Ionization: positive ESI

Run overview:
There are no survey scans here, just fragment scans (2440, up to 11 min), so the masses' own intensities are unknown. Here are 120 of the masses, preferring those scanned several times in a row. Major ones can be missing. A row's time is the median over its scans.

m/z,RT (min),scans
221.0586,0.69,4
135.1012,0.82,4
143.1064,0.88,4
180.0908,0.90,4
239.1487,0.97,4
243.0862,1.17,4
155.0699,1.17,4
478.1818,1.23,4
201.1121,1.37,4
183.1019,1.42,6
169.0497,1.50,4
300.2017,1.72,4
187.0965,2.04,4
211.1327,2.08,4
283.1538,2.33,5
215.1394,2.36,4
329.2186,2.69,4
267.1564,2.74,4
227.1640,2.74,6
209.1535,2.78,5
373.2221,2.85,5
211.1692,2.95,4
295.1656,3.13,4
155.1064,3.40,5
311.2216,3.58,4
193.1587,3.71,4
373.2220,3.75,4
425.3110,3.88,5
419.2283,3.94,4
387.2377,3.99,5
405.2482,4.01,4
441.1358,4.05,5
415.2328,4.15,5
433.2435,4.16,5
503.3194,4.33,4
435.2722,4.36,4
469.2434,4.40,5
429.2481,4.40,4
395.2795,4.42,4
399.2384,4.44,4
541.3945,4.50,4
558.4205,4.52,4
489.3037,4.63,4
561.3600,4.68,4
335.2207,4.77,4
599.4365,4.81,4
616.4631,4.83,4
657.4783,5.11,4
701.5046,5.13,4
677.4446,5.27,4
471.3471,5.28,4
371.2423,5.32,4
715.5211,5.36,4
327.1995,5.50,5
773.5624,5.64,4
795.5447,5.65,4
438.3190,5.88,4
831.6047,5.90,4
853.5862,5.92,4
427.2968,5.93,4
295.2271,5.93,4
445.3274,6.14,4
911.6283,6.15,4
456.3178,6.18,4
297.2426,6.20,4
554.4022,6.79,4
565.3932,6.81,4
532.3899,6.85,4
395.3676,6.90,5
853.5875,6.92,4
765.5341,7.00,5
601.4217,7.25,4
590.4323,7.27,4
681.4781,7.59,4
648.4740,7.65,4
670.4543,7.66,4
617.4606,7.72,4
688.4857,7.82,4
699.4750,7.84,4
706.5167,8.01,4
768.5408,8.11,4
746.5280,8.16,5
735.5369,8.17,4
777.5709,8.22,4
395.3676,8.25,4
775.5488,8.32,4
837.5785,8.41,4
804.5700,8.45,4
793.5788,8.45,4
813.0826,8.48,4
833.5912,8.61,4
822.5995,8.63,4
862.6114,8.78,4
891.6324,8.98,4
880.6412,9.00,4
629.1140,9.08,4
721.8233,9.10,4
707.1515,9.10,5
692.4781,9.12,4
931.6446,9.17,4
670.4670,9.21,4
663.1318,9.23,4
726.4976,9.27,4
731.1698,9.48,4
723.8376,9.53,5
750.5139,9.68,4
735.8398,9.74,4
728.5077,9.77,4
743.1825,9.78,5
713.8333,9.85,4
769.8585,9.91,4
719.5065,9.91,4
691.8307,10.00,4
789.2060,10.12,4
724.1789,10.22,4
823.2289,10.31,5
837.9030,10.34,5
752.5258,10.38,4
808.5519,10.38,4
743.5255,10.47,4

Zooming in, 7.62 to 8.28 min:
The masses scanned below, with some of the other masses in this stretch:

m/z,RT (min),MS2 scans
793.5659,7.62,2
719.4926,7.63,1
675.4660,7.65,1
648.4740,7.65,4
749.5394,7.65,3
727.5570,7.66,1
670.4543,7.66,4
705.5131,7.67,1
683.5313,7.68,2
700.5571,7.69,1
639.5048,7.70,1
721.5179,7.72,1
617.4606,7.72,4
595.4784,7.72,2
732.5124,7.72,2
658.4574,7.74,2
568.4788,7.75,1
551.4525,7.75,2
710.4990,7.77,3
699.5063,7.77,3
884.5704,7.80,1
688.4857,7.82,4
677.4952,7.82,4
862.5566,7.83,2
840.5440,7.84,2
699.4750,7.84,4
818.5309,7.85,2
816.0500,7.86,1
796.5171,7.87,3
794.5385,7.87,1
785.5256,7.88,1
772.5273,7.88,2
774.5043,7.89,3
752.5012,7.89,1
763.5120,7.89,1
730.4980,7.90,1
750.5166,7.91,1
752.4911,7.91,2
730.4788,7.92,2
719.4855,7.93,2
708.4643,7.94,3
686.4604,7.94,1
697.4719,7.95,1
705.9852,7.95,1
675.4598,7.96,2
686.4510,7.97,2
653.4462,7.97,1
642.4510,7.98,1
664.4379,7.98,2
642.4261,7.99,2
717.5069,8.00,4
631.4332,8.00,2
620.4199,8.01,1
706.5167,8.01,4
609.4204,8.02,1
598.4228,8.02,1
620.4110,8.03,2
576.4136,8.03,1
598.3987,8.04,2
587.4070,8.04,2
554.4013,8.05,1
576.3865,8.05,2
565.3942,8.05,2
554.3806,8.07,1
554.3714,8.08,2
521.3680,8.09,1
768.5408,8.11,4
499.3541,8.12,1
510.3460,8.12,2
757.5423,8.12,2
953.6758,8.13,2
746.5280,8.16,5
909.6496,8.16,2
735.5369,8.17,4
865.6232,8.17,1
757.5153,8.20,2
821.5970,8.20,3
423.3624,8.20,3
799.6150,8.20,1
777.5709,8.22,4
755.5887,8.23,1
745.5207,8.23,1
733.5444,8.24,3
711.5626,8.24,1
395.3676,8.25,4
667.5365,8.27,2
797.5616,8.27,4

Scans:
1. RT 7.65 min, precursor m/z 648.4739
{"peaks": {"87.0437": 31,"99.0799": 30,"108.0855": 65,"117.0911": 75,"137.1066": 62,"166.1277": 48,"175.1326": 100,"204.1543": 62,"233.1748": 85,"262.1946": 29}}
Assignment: By mass alone: 137.1066 C8H13N2+, 117.0911 C6H13O2+, 99.0799 C6H11O+, 87.0437 C4H7O2+.

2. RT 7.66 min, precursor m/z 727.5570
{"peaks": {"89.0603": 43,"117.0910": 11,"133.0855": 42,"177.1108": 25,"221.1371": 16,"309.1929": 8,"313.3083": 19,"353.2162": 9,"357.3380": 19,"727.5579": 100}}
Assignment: C38H79O12+; most likely C38H78O12 as [M+H]+. No structure assigned. Confidence 0.78. Likely class: Organooxygen compounds.
Chance of each structure for C38H78O12 [M+H]+:
- CCCCCCCCCCCCCCCCOCCOCCOCCOCCOCCOCCOCCOCCOCCOCCOCCO (0.38)
- not listed (0.62)
Peak formulas, by exact mass:
- 727.5579 = C38H79O12+ (precursor)
- 353.2162 = C16H33O8+
- 221.1371 = C10H21O5+
- 177.1108 = C8H17O4+
- 133.0855 = C6H13O3+
- 117.0910 = C6H13O2+
- 89.0603 = C4H9O2+

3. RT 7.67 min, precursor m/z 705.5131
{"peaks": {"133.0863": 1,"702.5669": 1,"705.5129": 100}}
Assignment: Ion formula probably C36H74NaO11+. Another ion of the same compound would help confirm this.

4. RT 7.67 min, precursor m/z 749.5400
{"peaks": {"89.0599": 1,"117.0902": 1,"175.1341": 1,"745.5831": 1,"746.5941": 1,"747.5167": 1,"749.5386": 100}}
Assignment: Appears at about the same time as scan 2, and the two masses fit one molecule, C38H78O12, as [M+H]+ there and [M+Na]+ here. The ion is then C38H78NaO12+.

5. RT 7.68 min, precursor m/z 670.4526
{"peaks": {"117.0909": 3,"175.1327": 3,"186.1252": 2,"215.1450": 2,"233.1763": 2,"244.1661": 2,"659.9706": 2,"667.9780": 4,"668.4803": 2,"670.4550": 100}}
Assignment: By mass alone: 117.0909 C6H13O2+.

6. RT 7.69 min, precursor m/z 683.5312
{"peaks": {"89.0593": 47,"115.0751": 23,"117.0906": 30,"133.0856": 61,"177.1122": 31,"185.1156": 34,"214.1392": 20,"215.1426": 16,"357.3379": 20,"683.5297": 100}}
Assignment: Ion formula probably C36H75O11+. Confidence 0.66.
Chance of each structure for C36H74O11 [M+H]+:
- CCCCCCCCCCCCCCCCOCCOCCOCCOCCOCCOCCOCCOCCOCCOCCO (0.43)
- not listed (0.57)
Peak formulas, by exact mass:
- 683.5297 = C36H75O11+ (precursor)
- 215.1426 = C15H19O+
- 177.1122 = C8H17O4+
- 133.0856 = C6H13O3+
- 117.0906 = C6H13O2+
- 115.0751 = C6H11O2+
- 89.0593 = C4H9O2+

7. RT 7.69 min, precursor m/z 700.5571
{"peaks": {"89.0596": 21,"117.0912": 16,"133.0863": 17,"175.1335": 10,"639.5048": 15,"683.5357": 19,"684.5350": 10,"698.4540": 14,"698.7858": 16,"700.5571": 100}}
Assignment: Ion formula probably C36H78NO11+.

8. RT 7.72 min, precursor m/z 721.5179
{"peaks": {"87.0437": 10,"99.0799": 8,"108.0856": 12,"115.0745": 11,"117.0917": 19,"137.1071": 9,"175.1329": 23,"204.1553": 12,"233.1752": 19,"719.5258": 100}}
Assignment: By mass alone: 137.1071 C8H13N2+, 99.0799 C6H11O+, 87.0437 C4H7O2+.

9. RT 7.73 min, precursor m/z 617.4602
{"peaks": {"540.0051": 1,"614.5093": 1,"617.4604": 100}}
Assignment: The ion is C32H66NaO9+. Another ion of the same compound would help confirm this.

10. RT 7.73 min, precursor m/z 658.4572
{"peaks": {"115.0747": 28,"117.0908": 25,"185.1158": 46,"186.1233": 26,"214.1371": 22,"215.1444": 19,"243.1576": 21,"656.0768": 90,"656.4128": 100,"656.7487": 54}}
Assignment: By mass alone: 117.0908 C6H13O2+, 115.0747 C6H11O2+.

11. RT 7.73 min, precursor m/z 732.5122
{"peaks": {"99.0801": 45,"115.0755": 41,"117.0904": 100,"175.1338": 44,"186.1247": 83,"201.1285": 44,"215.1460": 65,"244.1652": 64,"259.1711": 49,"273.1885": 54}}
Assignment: By mass alone: 117.0904 C6H13O2+, 115.0755 C6H11O2+, 99.0801 C6H11O+.

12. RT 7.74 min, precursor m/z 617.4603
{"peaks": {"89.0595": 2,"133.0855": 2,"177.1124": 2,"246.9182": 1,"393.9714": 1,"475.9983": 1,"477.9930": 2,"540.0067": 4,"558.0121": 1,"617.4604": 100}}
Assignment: The ion is C32H66NaO9+. Another ion of the same compound would help confirm this.

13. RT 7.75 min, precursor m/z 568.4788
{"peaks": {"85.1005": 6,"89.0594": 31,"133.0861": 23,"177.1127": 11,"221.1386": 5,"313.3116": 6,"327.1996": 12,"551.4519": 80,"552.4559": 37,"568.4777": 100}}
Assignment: [M+NH4]+ of C30H62O8; a weak lead is CCCCCCCCCCCCCCCCOCCOCCOCCOCCOCCOCCOCCO or something close to it. Confidence 0.65. Likely class: Organooxygen compounds.
Peak formulas, by exact mass:
- 568.4777 = C30H66NO8+ (precursor)
- 551.4519 = C30H63O8+ loss of NH3
- 327.1996 = C14H31O8+
- 85.1005 = C6H13+

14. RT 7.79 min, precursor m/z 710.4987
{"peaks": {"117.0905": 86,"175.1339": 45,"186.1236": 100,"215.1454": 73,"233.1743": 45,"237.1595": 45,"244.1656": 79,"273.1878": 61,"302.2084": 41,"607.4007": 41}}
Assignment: By mass alone: 117.0905 C6H13O2+.

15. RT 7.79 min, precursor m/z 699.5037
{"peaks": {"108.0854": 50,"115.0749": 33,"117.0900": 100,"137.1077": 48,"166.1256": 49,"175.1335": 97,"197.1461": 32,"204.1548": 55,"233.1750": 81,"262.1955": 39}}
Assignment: By mass alone: 115.0749 C6H11O2+.

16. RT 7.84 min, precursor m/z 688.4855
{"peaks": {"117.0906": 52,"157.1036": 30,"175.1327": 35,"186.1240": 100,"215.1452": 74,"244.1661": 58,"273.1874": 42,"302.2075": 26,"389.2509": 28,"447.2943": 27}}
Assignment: By mass alone: 117.0906 C6H13O2+.

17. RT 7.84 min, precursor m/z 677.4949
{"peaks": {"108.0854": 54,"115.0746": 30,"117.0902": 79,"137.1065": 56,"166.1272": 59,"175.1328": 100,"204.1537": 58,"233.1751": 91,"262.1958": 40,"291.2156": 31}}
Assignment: By mass alone: 137.1065 C8H13N2+, 115.0746 C6H11O2+.

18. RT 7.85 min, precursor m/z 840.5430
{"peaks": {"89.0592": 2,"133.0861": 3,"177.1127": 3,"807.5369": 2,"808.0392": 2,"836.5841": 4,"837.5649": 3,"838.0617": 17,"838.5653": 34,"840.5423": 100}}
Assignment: By mass alone: 133.0861 C6H13O3+, 89.0592 C4H9O2+.

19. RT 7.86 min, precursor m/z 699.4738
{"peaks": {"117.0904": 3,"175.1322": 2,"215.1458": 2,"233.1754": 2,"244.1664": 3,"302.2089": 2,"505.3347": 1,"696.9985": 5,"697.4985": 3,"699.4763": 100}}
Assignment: By mass alone: 117.0904 C6H13O2+.

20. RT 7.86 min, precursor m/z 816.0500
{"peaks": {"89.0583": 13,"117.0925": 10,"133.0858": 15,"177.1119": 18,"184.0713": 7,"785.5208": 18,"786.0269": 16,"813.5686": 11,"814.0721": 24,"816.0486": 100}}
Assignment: By mass alone: 133.0858 C6H13O3+. Commonly read as 133.0858 (polyethylene glycol unit), though other structures fit.

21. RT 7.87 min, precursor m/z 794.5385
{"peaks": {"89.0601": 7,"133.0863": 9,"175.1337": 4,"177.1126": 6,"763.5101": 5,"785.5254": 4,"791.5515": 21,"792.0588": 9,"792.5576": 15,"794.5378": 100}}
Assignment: Unassigned.

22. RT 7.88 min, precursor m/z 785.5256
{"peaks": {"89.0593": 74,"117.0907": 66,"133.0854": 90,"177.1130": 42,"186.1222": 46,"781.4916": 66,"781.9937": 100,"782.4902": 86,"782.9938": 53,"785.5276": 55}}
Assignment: By mass alone: 133.0854 C6H13O3+, 117.0907 C6H13O2+, 89.0593 C4H9O2+. Commonly read as 133.0854 (polyethylene glycol unit), 89.0593 (polyethylene glycol unit), though other structures fit.

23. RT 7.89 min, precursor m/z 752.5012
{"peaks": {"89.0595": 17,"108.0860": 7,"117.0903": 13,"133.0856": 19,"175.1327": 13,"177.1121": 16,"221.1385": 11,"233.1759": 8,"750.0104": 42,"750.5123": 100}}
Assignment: By mass alone: 133.0856 C6H13O3+, 117.0903 C6H13O2+, 89.0595 C4H9O2+. Commonly read as 133.0856 (polyethylene glycol unit), 89.0595 (polyethylene glycol unit), though other structures fit.

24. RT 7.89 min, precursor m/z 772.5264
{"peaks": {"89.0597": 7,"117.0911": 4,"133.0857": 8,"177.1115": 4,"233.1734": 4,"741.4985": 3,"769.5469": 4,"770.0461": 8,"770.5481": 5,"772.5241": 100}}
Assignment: By mass alone: 133.0857 C6H13O3+, 117.0911 C6H13O2+, 89.0597 C4H9O2+. Commonly read as 133.0857 (polyethylene glycol unit), 89.0597 (polyethylene glycol unit), though other structures fit.

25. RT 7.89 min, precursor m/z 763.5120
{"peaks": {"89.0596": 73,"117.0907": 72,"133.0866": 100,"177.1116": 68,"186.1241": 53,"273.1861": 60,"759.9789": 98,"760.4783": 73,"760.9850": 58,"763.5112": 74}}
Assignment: By mass alone: 117.0907 C6H13O2+, 89.0596 C4H9O2+. Commonly read as 89.0596 (polyethylene glycol unit), though other structures fit.

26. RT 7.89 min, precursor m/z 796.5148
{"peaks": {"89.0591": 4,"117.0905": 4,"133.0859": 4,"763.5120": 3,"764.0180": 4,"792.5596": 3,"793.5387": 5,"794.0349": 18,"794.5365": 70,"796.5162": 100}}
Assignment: By mass alone: 133.0859 C6H13O3+, 117.0905 C6H13O2+, 89.0591 C4H9O2+.

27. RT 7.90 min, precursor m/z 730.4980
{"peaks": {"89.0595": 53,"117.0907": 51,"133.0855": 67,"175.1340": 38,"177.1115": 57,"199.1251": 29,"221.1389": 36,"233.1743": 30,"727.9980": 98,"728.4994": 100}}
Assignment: By mass alone: 133.0855 C6H13O3+, 117.0907 C6H13O2+, 89.0595 C4H9O2+. Commonly read as 133.0855 (polyethylene glycol unit), 89.0595 (polyethylene glycol unit), though other structures fit.

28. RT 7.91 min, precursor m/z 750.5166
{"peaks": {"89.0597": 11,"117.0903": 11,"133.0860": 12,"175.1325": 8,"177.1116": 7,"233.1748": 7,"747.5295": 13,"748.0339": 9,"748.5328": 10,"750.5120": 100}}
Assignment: By mass alone: 133.0860 C6H13O3+, 117.0903 C6H13O2+, 89.0597 C4H9O2+. Commonly read as 133.0860 (polyethylene glycol unit), 89.0597 (polyethylene glycol unit), though other structures fit.

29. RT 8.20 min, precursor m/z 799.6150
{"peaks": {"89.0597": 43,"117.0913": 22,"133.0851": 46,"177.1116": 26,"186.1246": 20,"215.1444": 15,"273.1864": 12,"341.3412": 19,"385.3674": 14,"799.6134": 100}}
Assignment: C42H87O13+; most likely C42H86O13 as [M+H]+. No structure assigned. Confidence 0.73.
Chance of each structure for C42H86O13 [M+H]+:
- CCCCCCCCCCCCCCCCCCOCCOCCOCCOCCOCCOCCOCCOCCOCCOCCOCCOCCO (0.35)
- CCCCCCCCCCCCCCCCOCC(C)OCC(C)OCCOCCOCCOCCOCCOCCOCCOCCOCCOCCO (in silico) (0.03)
- not listed (0.62)
Peak formulas, by exact mass:
- 799.6134 = C42H87O13+ (precursor)
- 385.3674 = C24H49O3+
- 341.3412 = C22H45O2+
- 177.1116 = C8H17O4+
- 133.0851 = C6H13O3+
- 117.0913 = C6H13O2+
- 89.0597 = C4H9O2+

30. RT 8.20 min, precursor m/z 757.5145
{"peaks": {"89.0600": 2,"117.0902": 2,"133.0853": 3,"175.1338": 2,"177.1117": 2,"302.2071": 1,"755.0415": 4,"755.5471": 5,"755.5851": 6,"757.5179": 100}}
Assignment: By mass alone: 133.0853 C6H13O3+, 89.0600 C4H9O2+. Commonly read as 133.0853 (polyethylene glycol unit), 89.0600 (polyethylene glycol unit), though other structures fit.

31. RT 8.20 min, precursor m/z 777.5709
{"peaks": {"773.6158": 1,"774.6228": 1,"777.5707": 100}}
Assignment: Ion formula probably C40H82NaO12+. Another ion of the same compound would help confirm this.

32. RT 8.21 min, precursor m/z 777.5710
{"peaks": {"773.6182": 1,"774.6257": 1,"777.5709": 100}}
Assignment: Ion formula probably C40H82NaO12+. Another ion of the same compound would help confirm this.

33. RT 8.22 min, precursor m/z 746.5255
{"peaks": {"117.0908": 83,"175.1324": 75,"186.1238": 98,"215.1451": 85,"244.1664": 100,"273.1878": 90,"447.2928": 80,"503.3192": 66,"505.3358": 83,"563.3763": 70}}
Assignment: By mass alone: 117.0908 C6H13O2+.

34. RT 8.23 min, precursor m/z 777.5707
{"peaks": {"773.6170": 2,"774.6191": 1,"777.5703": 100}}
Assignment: Ion formula probably C40H82NaO12+. Another ion of the same compound would help confirm this.

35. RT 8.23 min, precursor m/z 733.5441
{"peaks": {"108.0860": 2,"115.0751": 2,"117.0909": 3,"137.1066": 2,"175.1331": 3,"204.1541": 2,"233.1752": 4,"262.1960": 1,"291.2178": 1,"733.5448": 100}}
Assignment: The ion is C38H78NaO11+. Another ion of the same compound would help confirm this.

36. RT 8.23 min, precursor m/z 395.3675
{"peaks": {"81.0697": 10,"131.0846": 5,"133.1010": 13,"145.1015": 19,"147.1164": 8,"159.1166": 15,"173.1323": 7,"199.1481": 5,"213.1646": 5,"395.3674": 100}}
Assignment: Ion formula probably C29H47+. Confidence 0.88. Likely class: Steroids and steroid derivatives.
Chance of each structure:
- Ikshusterol, CCC(CCC(C)C1CCC2C3C(O)C=C4CC(O)CCC4(C)C3CCC12C)C(C)C as [M+H-2H2O]+ (0.19)
- Stigmast-4-ene-3,6-diol, CCC(CCC(C)C1CCC2C3CC(O)C4=CC(O)CCC4(C)C3CCC12C)C(C)C as [M+H-2H2O]+ (0.04)
- CCC(CCC(C)C1CCC2C3C=CC4=CC=CCC4(C)C3CCC12C)C(C)C as [M+H]+ (0.04)
- not listed (0.73)
Peak formulas, by exact mass:
- 395.3674 = C29H47+ (precursor)
- 199.1481 = C15H19+
- 173.1323 = C13H17+
- 159.1166 = C12H15+
- 147.1164 = C11H15+
- 145.1015 = C11H13+
- 133.1010 = C10H13+
- 131.0846 = C10H11+
- 81.0697 = C6H9+

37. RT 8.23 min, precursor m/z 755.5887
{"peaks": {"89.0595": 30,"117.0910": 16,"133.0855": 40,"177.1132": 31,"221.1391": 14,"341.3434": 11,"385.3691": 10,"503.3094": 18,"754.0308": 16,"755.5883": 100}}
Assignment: Ion formula probably C40H83O12+. A better scan would help confirm this.

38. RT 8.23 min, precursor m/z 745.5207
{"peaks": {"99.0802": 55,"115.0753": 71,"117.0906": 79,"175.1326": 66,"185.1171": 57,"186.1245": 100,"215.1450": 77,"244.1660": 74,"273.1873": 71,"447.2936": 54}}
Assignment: By mass alone: 117.0906 C6H13O2+, 115.0753 C6H11O2+, 99.0802 C6H11O+.

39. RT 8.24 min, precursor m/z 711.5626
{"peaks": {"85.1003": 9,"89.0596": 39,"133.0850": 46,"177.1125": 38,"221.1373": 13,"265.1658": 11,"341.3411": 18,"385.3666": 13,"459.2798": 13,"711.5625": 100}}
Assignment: C38H79O11+; most likely C38H78O11 as [M+H]+. No structure assigned. Confidence 0.81.
Chance of each structure for C38H78O11 [M+H]+:
- CCCCCCCCCCCCCCCCCCOCCOCCOCCOCCOCCOCCOCCOCCOCCOCCO (0.44)
- not listed (0.56)
Peak formulas, by exact mass:
- 711.5625 = C38H79O11+ (precursor)
- 459.2798 = C20H43O11+
- 385.3666 = C24H49O3+
- 341.3411 = C22H45O2+
- 85.1003 = C6H13+

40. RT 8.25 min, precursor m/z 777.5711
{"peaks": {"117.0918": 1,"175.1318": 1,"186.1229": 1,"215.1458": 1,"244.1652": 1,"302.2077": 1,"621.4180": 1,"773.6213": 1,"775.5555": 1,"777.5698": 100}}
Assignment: Ion formula probably C40H82NaO12+. Another ion of the same compound would help confirm this.

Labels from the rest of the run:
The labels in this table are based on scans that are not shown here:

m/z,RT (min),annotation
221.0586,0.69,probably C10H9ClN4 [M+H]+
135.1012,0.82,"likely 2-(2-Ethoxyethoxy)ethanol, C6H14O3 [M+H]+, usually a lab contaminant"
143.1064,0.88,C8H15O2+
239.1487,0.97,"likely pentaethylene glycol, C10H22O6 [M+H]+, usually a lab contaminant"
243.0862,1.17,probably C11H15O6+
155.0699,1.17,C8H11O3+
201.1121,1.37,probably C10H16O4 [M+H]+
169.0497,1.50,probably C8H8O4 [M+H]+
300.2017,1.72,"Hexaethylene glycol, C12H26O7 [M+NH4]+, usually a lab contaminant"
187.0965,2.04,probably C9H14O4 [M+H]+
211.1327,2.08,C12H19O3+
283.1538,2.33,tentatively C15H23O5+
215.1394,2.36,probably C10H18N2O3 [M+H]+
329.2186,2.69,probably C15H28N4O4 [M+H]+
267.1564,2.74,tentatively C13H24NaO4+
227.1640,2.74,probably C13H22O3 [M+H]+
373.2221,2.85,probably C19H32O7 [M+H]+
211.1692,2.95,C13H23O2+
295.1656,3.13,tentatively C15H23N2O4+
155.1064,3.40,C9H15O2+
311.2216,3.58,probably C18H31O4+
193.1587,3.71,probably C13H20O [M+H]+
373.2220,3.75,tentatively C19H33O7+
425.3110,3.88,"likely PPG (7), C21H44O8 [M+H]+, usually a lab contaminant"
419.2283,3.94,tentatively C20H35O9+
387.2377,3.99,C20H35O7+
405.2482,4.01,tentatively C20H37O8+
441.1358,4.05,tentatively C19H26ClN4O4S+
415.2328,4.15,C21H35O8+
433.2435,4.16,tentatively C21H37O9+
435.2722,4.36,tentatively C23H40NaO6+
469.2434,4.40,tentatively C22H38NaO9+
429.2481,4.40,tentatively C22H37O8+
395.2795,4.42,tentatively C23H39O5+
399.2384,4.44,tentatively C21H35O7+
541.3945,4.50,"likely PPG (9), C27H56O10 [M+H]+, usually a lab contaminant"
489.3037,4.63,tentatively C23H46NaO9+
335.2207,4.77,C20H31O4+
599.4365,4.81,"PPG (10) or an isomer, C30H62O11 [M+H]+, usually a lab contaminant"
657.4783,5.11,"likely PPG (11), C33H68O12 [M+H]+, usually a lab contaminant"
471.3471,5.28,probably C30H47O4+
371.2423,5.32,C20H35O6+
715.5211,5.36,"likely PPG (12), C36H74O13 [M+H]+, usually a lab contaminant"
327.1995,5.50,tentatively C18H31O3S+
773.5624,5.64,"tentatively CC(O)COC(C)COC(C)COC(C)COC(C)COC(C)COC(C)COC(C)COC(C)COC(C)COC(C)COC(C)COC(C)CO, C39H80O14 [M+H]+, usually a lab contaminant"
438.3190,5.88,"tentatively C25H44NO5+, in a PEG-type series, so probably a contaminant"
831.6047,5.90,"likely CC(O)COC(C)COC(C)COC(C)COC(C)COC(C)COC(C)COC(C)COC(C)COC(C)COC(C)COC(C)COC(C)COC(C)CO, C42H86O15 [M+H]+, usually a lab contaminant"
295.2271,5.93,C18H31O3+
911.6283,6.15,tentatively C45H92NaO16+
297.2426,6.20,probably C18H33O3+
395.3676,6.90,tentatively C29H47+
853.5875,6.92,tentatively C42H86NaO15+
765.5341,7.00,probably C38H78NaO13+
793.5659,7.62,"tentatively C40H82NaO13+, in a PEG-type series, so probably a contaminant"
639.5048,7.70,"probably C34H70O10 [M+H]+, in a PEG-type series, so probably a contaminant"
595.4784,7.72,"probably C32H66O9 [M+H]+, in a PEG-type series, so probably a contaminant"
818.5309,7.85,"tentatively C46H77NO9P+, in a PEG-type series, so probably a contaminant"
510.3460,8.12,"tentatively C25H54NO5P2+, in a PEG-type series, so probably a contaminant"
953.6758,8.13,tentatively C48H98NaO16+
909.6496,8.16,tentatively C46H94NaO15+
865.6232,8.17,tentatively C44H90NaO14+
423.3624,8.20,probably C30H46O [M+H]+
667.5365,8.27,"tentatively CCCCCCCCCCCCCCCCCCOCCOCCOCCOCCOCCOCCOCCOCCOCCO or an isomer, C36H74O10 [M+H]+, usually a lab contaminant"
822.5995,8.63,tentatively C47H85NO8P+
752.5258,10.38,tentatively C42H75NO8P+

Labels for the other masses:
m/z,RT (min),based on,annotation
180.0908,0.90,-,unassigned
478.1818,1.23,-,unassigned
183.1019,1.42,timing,probably [M+H-H2O]+ of the molecule that gives 201.1121 (C10H16O4)
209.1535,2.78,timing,probably [M+H-H2O]+ of the molecule that gives 227.1640 (C13H22O3)
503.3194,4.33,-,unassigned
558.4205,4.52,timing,"probably [M+NH4]+ of the molecule that gives 541.3945 (likely PPG (9)), usually a lab contaminant"
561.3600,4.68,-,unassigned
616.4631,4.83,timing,"probably [M+NH4]+ of the molecule that gives 599.4365 (PPG (10) or an isomer), usually a lab contaminant"
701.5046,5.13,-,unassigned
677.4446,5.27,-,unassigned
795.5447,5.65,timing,"probably [M+Na]+ of the molecule that gives 773.5624 (C39H80O14), usually a lab contaminant"
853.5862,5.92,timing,"probably [M+Na]+ of the molecule that gives 831.6047 (C42H86O15), usually a lab contaminant"
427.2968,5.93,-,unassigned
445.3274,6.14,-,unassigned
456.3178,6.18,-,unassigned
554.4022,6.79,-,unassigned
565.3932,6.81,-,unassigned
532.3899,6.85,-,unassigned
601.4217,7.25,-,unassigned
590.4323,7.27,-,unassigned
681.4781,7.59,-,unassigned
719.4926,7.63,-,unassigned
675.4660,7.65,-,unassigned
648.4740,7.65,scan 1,unassigned
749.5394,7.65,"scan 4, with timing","probably [M+Na]+ of the molecule that gives 727.5570 (C38H78O12), in a PEG-type series, so probably a contaminant"
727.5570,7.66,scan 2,"probably C38H78O12 [M+H]+, in a PEG-type series, so probably a contaminant"
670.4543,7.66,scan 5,unassigned
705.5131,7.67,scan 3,"tentatively C36H74NaO11+, in a PEG-type series, so probably a contaminant"
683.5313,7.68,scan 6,"tentatively C36H75O11+, in a PEG-type series, so probably a contaminant"
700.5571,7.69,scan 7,tentatively C36H78NO11+
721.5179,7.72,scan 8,unassigned
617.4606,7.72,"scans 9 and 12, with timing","probably [M+Na]+ of the molecule that gives 595.4784 (C32H66O9), in a PEG-type series, so probably a contaminant"
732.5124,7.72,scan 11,unassigned
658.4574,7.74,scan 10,unassigned
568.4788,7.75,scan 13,"tentatively CCCCCCCCCCCCCCCCOCCOCCOCCOCCOCCOCCOCCO or an isomer, C30H62O8 [M+NH4]+, usually a lab contaminant"
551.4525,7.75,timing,"probably [M+H]+ of the molecule that gives 568.4788 (tentatively CCCCCCCCCCCCCCCCOCCOCCOCCOCCOCCOCCOCCO or an isomer), usually a lab contaminant"
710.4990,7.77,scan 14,unassigned
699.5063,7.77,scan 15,unassigned
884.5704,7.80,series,"probably a PEG-type polymer or detergent, in a series with steps of C2H4O"
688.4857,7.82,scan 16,unassigned
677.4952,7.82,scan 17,unassigned
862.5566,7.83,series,"probably a PEG-type polymer or detergent, in a series with steps of C2H4O"
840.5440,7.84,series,"probably a PEG-type polymer or detergent, in a series with steps of C2H4O"
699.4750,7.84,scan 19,unassigned
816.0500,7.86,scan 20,unassigned
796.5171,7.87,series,"probably a PEG-type polymer or detergent, in a series with steps of C2H4O"
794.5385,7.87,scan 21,unassigned
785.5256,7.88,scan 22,unassigned
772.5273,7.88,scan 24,unassigned
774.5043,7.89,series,"probably a PEG-type polymer or detergent, in a series with steps of C2H4O"
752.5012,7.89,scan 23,unassigned
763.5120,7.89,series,"probably a PEG-type polymer or detergent, in a series with steps of C2H4O"
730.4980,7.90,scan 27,unassigned
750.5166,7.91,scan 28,unassigned
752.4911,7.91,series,"probably a PEG-type polymer or detergent, in a series with steps of C2H4O"
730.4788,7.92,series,"probably a PEG-type polymer or detergent, in a series with steps of C2H4O"
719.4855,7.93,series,"probably a PEG-type polymer or detergent, in a series with steps of C2H4O"
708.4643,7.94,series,"probably a PEG-type polymer or detergent, in a series with steps of C2H4O"
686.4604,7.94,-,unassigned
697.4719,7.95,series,"probably a PEG-type polymer or detergent, in a series with steps of C2H4O"
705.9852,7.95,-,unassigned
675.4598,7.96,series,"probably a PEG-type polymer or detergent, in a series with steps of C2H4O"
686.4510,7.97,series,"probably a PEG-type polymer or detergent, in a series with steps of C2H4O"
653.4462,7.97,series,"probably a PEG-type polymer or detergent, in a series with steps of C2H4O"
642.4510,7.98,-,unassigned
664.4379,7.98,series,"probably a PEG-type polymer or detergent, in a series with steps of C2H4O"
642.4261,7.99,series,"probably a PEG-type polymer or detergent, in a series with steps of C2H4O"
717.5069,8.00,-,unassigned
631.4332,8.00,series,"probably a PEG-type polymer or detergent, in a series with steps of C2H4O"
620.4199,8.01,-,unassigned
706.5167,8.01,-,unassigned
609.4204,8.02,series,"probably a PEG-type polymer or detergent, in a series with steps of C2H4O"
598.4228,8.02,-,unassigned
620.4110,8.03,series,"probably a PEG-type polymer or detergent, in a series with steps of C2H4O"
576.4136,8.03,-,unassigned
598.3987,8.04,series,"probably a PEG-type polymer or detergent, in a series with steps of C2H4O"
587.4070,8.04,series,"probably a PEG-type polymer or detergent, in a series with steps of C2H4O"
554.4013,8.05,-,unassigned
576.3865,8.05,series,"probably a PEG-type polymer or detergent, in a series with steps of C2H4O"
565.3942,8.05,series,"probably a PEG-type polymer or detergent, in a series with steps of C2H4O"
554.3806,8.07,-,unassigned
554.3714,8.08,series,"probably a PEG-type polymer or detergent, in a series with steps of C2H4O"
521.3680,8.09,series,"probably a PEG-type polymer or detergent, in a series with steps of C2H4O"
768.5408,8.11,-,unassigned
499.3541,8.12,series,"probably a PEG-type polymer or detergent, in a series with steps of C2H4O"
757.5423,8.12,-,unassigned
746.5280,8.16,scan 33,unassigned
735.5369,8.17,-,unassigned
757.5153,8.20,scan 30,unassigned
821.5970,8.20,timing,probably [M+Na]+ of the molecule that gives 799.6150 (C42H86O13)
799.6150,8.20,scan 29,probably C42H86O13 [M+H]+
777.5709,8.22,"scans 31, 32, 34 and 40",tentatively C40H82NaO12+
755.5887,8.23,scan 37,tentatively C40H83O12+
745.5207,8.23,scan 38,unassigned
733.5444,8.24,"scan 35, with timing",probably [M+Na]+ of the molecule that gives 711.5626 (C38H78O11)
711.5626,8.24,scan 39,probably C38H78O11 [M+H]+
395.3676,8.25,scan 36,tentatively C29H47+
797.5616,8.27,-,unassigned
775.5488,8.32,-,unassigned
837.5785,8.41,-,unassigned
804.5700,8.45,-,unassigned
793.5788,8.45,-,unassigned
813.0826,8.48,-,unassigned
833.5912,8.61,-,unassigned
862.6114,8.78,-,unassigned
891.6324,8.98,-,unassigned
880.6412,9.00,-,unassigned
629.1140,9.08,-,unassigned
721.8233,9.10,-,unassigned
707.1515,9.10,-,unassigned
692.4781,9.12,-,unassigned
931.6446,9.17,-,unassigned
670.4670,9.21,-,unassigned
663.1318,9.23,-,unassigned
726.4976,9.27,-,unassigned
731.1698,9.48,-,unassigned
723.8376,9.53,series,"probably a PEG-type polymer or detergent, in a series with steps of C2H4O"
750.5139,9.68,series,"probably a PEG-type polymer or detergent, in a series with steps of C2H4O"
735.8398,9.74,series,"probably a PEG-type polymer or detergent, in a series with steps of C2H4O"
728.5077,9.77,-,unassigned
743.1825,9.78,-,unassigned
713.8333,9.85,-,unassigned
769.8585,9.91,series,"probably a PEG-type polymer or detergent, in a series with steps of C2H4O"
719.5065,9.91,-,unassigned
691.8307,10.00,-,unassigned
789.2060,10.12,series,"probably a PEG-type polymer or detergent, in a series with steps of C2H4O"
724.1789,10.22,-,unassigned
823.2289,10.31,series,"probably a PEG-type polymer or detergent, in a series with steps of C2H4O"
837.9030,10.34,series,"probably a PEG-type polymer or detergent, in a series with steps of C2H4O"
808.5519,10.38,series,"probably a PEG-type polymer or detergent, in a series with steps of C2H4O"
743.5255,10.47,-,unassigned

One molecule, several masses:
- At 1.37 min, 2 masses probably come from one molecule, C10H16O4: 201.1121 [M+H]+ and 183.1019 [M+H-H2O]+.
- At 2.74 min, 2 masses probably come from one molecule, C13H22O3: 227.1640 [M+H]+ and 209.1535 [M+H-H2O]+.
- At 4.50 min, 2 masses probably come from one molecule, likely PPG (9) (C27H56O10), usually a lab contaminant: 541.3945 [M+H]+ and 558.4205 [M+NH4]+.
- At 4.81 min, 2 masses probably come from one molecule, PPG (10) or an isomer (C30H62O11), usually a lab contaminant: 599.4365 [M+H]+ and 616.4631 [M+NH4]+.
- At 5.64 min, 2 masses probably come from one molecule, tentatively CC(O)COC(C)COC(C)COC(C)COC(C)COC(C)COC(C)COC(C)COC(C)COC(C)COC(C)COC(C)COC(C)CO (C39H80O14), usually a lab contaminant: 773.5624 [M+H]+ and 795.5447 [M+Na]+.
- At 5.90 min, 2 masses probably come from one molecule, likely CC(O)COC(C)COC(C)COC(C)COC(C)COC(C)COC(C)COC(C)COC(C)COC(C)COC(C)COC(C)COC(C)COC(C)CO (C42H86O15), usually a lab contaminant: 831.6047 [M+H]+ and 853.5862 [M+Na]+.
- At 7.66 min, 2 masses probably come from one molecule, C38H78O12, in a PEG-type series, so probably a contaminant: 727.5570 [M+H]+ and 749.5394 [M+Na]+.
- At 7.72 min, 2 masses probably come from one molecule, C32H66O9, in a PEG-type series, so probably a contaminant: 595.4784 [M+H]+ and 617.4606 [M+Na]+.
- At 7.75 min, 2 masses probably come from one molecule, tentatively CCCCCCCCCCCCCCCCOCCOCCOCCOCCOCCOCCOCCO or an isomer (C30H62O8), usually a lab contaminant: 568.4788 [M+NH4]+ and 551.4525 [M+H]+.
- At 8.20 min, 2 masses probably come from one molecule, C42H86O13: 799.6150 [M+H]+ and 821.5970 [M+Na]+.
- At 8.24 min, 2 masses probably come from one molecule, C38H78O11: 711.5626 [M+H]+ and 733.5444 [M+Na]+.